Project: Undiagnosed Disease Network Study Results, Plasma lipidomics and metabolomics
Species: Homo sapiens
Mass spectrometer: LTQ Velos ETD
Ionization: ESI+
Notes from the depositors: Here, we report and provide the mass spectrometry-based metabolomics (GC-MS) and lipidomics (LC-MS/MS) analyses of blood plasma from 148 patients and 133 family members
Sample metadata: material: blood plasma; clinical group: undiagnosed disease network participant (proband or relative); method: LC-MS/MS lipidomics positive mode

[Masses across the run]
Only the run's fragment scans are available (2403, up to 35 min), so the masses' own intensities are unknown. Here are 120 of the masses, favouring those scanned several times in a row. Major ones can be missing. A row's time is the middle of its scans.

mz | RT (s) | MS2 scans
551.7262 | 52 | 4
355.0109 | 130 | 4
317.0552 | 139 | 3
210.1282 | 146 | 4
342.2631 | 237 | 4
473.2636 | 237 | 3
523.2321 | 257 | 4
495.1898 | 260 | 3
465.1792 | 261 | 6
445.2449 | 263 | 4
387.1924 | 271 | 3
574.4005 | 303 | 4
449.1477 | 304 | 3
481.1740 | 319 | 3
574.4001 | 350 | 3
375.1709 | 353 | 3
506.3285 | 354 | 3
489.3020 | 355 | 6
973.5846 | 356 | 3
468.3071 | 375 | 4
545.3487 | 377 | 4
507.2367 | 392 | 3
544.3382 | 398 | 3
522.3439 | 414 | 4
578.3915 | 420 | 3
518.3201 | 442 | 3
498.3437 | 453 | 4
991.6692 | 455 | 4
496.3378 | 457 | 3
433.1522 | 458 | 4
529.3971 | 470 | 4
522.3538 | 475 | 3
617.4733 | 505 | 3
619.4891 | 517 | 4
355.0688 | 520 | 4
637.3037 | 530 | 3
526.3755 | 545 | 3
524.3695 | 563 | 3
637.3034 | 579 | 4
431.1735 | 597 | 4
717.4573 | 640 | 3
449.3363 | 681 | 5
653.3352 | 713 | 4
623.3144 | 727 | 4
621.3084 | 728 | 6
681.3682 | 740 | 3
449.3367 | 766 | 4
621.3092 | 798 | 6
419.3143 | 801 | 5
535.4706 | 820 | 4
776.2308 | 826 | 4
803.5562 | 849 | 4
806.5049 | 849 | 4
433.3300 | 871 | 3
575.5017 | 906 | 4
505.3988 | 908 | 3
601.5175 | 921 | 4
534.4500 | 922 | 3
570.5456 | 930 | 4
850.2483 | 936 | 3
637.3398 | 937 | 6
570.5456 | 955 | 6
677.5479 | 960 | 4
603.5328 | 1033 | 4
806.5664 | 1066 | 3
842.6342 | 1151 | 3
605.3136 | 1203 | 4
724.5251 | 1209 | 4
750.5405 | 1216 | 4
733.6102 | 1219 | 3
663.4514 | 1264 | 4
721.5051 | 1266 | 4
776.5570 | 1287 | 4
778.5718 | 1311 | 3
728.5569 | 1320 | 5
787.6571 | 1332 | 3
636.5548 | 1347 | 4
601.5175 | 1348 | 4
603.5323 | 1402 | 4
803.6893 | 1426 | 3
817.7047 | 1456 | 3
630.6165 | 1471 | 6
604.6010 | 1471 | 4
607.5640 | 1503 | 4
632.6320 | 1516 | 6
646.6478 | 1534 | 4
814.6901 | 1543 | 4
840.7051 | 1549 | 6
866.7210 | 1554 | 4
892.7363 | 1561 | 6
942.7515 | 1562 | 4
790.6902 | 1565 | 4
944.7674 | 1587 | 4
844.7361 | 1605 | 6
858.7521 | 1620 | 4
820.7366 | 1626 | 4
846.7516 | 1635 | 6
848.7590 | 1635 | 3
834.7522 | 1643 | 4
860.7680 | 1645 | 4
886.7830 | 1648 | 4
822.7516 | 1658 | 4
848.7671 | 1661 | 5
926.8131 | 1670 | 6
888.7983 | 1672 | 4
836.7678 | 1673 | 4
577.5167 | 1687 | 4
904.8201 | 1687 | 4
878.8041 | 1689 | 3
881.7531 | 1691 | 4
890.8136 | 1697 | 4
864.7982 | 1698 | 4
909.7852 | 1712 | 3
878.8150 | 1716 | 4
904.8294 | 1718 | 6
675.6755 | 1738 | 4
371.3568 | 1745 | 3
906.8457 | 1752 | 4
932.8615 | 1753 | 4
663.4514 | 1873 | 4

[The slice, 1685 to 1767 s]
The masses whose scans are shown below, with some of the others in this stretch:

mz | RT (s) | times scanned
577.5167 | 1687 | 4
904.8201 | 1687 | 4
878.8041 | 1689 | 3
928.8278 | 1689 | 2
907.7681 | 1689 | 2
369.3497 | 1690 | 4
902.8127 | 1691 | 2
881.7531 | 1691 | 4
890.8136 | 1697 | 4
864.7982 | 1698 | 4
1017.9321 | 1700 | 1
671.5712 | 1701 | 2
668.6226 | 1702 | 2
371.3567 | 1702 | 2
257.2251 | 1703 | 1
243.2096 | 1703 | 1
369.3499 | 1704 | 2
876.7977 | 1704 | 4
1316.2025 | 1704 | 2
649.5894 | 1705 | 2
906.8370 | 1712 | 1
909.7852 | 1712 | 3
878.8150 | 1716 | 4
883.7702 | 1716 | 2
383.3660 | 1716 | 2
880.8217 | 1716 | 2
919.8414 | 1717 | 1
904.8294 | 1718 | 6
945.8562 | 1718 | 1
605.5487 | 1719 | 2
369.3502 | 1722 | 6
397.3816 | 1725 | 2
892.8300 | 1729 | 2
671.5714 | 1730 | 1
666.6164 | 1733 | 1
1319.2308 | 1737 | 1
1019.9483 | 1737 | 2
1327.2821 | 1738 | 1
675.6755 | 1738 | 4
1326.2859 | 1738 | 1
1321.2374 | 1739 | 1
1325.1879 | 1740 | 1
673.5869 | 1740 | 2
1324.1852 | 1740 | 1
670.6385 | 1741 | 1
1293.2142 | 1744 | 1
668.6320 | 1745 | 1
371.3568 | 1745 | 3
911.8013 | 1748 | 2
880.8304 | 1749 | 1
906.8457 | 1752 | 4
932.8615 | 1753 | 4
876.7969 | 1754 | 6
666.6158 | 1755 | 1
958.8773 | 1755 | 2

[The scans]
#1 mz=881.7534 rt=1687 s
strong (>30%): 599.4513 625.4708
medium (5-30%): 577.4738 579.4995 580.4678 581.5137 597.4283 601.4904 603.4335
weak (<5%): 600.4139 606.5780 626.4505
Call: Composition C55H102NaO6+; not identified further. This scan alone may not settle the call. Some main peaks are unassigned, so the spectrum may be mixed.

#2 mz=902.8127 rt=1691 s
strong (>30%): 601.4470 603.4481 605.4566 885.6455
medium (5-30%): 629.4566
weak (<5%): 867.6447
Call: Tentative composition C57H108NO6+. Some main peaks are unassigned, so the spectrum may be mixed.

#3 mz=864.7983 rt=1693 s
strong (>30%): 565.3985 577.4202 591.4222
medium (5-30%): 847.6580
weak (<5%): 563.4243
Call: Composition C54H106NO6+; not identified further. This scan alone may not settle the call. Some main peaks are unassigned, so the spectrum may be mixed.

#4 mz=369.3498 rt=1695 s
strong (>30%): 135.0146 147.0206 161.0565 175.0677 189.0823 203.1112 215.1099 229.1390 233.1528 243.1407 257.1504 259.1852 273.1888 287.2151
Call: Composition C27H45+; not identified further. This scan alone may not settle the call. Some main peaks are unassigned, so the spectrum may be mixed.

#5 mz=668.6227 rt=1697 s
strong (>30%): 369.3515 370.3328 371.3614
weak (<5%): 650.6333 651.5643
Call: Tentative composition C45H80NO2+. The selected precursor is its M+2 isotope peak.

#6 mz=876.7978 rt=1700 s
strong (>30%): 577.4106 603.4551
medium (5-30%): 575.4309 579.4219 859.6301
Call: Tentative composition C55H106NO6+. This scan alone may not settle the call. Some main peaks are unassigned, so the spectrum may be mixed.

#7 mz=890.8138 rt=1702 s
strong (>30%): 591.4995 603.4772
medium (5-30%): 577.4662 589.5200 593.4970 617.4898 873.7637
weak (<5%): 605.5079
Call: Tentative composition C56H108NO6+.

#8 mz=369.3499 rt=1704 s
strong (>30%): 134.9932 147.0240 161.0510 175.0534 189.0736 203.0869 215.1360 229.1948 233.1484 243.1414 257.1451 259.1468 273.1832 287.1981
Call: Composition C27H45+; not identified further. This scan alone may not settle the call. Some main peaks are unassigned, so the spectrum may be mixed.

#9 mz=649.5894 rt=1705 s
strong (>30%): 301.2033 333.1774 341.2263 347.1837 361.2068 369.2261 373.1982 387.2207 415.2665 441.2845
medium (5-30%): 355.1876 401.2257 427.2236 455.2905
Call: Tentative composition C45H77O2+. This scan alone may not settle the call. Some main peaks are unassigned, so the spectrum may be mixed.

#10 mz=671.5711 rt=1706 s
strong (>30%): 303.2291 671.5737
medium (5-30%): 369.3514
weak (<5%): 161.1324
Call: CE 18:2, C45H76O2, [M+Na]+ (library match).
Assigned peaks:
  161.1324 = C12H17+
  303.2291 = C18H32NaO2+
  369.3514 = C27H45+
  671.5737 = C45H76NaO2+ precursor

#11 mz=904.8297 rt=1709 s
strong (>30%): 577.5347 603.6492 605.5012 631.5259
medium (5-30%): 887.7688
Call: Tentative composition C57H110NO6+. This scan alone may not settle the call.

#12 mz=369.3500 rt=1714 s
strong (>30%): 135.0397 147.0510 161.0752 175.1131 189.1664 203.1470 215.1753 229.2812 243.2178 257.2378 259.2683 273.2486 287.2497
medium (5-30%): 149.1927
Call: Tentative composition C27H45+. This scan alone may not settle the call. Some main peaks are unassigned, so the spectrum may be mixed.

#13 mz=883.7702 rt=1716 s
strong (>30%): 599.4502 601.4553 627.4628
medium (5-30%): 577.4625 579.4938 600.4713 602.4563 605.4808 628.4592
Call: Composition C55H104NaO6+; not identified further. This scan alone may not settle the call. Some main peaks are unassigned, so the spectrum may be mixed.

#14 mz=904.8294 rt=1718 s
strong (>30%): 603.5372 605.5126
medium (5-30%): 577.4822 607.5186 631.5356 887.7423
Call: C57H110NO6+; most likely C57H106O6 as [M+NH4]+. No structure assigned.
Assigned peaks:
  577.4822 = C36H65O5+
  605.5126 = C38H69O5+

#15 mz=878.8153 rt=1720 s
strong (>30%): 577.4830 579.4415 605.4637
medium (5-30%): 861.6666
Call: Tentative composition C55H108NO6+. Some main peaks are unassigned, so the spectrum may be mixed.

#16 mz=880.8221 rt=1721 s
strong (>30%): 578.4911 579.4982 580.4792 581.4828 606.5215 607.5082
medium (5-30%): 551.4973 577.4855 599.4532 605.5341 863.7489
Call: Composition C55H108NO6+; not identified further. The selected precursor is its M+2 isotope peak.

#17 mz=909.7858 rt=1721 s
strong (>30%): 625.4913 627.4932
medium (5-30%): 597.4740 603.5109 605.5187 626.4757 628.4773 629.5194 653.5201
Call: Composition C57H106NaO6+; not identified further. This scan alone may not settle the call.

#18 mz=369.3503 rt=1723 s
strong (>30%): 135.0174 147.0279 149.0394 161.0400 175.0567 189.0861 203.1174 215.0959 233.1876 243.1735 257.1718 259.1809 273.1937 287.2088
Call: Composition C27H45+; not identified further. This scan alone may not settle the call. Some main peaks are unassigned, so the spectrum may be mixed.

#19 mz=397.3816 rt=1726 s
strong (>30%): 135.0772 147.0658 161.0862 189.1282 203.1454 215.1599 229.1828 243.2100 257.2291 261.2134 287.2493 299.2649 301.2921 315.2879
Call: Tentative composition C29H49+. Some main peaks are unassigned, so the spectrum may be mixed.

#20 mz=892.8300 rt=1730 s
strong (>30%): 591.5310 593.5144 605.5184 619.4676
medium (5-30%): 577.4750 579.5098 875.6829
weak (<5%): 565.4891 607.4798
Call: Tentative composition C56H110NO6+.

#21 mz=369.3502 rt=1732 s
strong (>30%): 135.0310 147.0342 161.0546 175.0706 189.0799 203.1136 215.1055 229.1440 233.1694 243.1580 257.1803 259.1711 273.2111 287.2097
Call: Composition C27H45+; not identified further. This scan alone may not settle the call. Some main peaks are unassigned, so the spectrum may be mixed.

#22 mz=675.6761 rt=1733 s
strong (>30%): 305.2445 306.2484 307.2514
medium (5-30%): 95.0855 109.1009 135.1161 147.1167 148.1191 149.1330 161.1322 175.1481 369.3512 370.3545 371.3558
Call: By mass alone: 161.1322 C12H17+, 147.1167 C11H15+, 135.1161 C10H15+, 109.1009 C8H13+, 95.0855 C7H11+. No confident formula. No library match.

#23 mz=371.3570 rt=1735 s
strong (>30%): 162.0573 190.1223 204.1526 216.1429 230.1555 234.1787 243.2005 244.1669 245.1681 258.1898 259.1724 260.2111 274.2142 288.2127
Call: Tentative composition C27H45+. The selected precursor is its M+2 isotope peak.

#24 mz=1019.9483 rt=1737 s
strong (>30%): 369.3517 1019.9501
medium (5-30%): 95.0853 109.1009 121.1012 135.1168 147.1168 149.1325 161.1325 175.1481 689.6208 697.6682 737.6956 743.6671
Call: Tentative composition C72H123O2+.
Chance of each structure for C72H122O2 [M+H]+:
  CC(C)CCCC(C)C1CCC2C3CC=C4CC(CCCCCCCCC=CCCCCCCCC(=O)OC5CCC6(C)C(=CCC7C6CCC6(C)C(C(C)CCCC(C)C)CCC76)C5)CCC4(C)C3CCC12C, p=40%
  none of these, p=60%
Assigned peaks:
  95.0853 = C7H11+
  109.1009 = C8H13+
  121.1012 = C9H13+
  135.1168 = C10H15+
  147.1168 = C11H15+
  149.1325 = C11H17+
  161.1325 = C12H17+
  175.1481 = C13H19+
  369.3517 = C27H45+
  689.6208 = C48H81O2+
  737.6956 = C54H89+
  743.6671 = C52H87O2+
  1019.9501 = C72H123O2+ precursor

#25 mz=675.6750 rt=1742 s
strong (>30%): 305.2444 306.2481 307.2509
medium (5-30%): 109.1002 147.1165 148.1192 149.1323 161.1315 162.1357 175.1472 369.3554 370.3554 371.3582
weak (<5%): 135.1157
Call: By mass alone: 149.1323 C11H17+, 147.1165 C11H15+. No confident formula. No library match.

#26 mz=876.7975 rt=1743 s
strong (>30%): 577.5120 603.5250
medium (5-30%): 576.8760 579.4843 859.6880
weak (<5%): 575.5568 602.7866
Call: Tentative composition C55H106NO6+.

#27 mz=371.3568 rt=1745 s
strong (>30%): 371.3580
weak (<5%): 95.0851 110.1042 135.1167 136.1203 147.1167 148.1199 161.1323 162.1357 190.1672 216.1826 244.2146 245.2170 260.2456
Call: By mass alone: 161.1323 C12H17+, 147.1167 C11H15+, 135.1167 C10H15+, 95.0851 C7H11+. No confident formula. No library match.

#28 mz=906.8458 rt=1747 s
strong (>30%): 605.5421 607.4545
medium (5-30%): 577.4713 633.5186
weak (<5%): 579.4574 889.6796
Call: Tentative composition C57H112NO6+.

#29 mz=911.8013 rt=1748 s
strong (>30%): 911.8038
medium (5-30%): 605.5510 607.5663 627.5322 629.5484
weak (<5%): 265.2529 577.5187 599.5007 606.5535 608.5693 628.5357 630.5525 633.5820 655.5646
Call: C57H108NaO6+; most likely C57H108O6 as [M+Na]+. No structure assigned. Class: Glycerolipids.
Assigned peaks:
  265.2529 = C18H33O+
  577.5187 = C37H69O4+
  599.5007 = C37H68NaO4+
  605.5510 = C39H73O4+
  607.5663 = C39H75O4+
  627.5322 = C39H72NaO4+
  633.5820 = C41H77O4+
  655.5646 = C41H76NaO4+
  911.8038 = C57H108NaO6+ precursor

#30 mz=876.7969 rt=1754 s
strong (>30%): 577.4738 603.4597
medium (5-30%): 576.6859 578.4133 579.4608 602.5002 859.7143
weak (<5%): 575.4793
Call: Tentative composition C55H106NO6+. This scan alone may not settle the call.

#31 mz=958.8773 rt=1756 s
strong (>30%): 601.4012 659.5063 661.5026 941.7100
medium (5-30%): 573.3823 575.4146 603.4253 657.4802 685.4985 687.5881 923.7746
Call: Tentative composition C61H116NO6+. Some main peaks are unassigned, so the spectrum may be mixed.

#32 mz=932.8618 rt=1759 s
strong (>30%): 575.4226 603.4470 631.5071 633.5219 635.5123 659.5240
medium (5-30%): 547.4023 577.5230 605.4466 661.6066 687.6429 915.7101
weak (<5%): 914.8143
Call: Tentative composition C59H114NO6+. Some main peaks are unassigned, so the spectrum may be mixed.

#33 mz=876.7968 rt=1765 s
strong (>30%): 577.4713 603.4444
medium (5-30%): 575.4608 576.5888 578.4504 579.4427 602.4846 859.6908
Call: Tentative composition C55H106NO6+. This scan alone may not settle the call.
Assigned peaks:
  577.4713 = C35H63NO5+•

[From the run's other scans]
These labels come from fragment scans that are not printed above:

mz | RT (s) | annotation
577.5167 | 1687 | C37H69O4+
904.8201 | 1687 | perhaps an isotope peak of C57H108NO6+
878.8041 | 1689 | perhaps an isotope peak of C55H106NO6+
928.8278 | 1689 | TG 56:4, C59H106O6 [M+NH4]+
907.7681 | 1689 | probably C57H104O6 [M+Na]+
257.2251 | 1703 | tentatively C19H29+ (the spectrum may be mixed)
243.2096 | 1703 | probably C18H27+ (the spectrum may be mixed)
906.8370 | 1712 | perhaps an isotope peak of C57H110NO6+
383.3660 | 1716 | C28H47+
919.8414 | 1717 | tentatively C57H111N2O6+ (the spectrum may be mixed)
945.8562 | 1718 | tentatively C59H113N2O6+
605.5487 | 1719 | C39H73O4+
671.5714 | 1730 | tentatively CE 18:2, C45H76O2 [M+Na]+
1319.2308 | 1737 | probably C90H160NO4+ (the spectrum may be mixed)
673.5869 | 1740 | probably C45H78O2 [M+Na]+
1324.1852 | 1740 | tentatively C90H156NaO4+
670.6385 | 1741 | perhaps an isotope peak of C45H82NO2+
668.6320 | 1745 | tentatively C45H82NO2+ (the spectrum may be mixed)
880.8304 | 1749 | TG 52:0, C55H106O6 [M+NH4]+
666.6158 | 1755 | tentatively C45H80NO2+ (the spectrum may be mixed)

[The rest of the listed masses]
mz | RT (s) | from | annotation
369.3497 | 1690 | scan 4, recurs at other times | probably C27H45+ (the spectrum may be mixed) (perhaps background, or a peak's tail)
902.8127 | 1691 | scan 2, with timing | probably [M+NH4]+ of the molecule that gives 907.7681 (C57H104O6)
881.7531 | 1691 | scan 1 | probably C55H102NaO6+ (the spectrum may be mixed)
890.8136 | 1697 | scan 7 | tentatively C56H108NO6+
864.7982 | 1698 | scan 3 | probably C54H106NO6+ (the spectrum may be mixed)
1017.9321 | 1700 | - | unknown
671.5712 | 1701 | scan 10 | putatively CE 18:2, C45H76O2 [M+Na]+
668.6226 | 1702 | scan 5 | perhaps an isotope peak of C45H80NO2+
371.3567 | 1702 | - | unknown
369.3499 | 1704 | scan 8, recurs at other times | probably C27H45+ (the spectrum may be mixed) (perhaps background, or a peak's tail)
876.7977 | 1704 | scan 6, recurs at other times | tentatively C55H106NO6+ (the spectrum may be mixed) (perhaps background, or a peak's tail)
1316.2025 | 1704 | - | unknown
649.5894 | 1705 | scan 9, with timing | probably [M+H]+ of the molecule that gives 671.5712 (putatively CE 18:2)
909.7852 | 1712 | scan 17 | probably C57H106NaO6+
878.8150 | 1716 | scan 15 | tentatively C55H108NO6+ (the spectrum may be mixed)
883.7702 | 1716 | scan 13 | probably C55H104NaO6+ (the spectrum may be mixed)
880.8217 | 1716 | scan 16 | perhaps an isotope peak of C55H108NO6+
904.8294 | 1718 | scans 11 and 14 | probably C57H106O6 [M+NH4]+
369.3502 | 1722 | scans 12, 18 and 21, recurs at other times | tentatively C27H45+ (the spectrum may be mixed) (perhaps background, or a peak's tail)
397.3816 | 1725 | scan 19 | tentatively C29H49+ (the spectrum may be mixed)
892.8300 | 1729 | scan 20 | tentatively C56H110NO6+
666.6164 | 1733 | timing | probably [M+NH4]+ of the molecule that gives 671.5714 (tentatively CE 18:2)
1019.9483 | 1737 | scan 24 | tentatively C72H123O2+
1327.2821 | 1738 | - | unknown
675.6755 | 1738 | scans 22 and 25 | unknown
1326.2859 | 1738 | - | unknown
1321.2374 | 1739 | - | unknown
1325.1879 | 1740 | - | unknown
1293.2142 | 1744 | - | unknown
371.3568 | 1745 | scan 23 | perhaps an isotope peak of C27H45+
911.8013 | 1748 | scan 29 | probably C57H108O6 [M+Na]+
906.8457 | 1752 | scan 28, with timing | probably [M+NH4]+ of the molecule that gives 911.8013 (C57H108O6)
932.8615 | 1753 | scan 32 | tentatively C59H114NO6+ (the spectrum may be mixed)
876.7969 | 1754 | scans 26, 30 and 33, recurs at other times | tentatively C55H106NO6+ (perhaps background, or a peak's tail)
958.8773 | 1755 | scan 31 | tentatively C61H116NO6+ (the spectrum may be mixed)

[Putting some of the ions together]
- At 1689 s, 2 masses probably come from one molecule, C57H104O6: 907.7681 [M+Na]+ and 902.8127 [M+NH4]+.
- At 1701 s, 2 masses probably come from one molecule, putatively CE 18:2 (C45H76O2): 671.5712 [M+Na]+ and 649.5894 [M+H]+.
- At 1730 s, 2 masses probably come from one molecule, tentatively CE 18:2 (C45H76O2): 671.5714 [M+Na]+ and 666.6164 [M+NH4]+.
- At 1748 s, 2 masses probably come from one molecule, C57H108O6: 911.8013 [M+Na]+ and 906.8457 [M+NH4]+.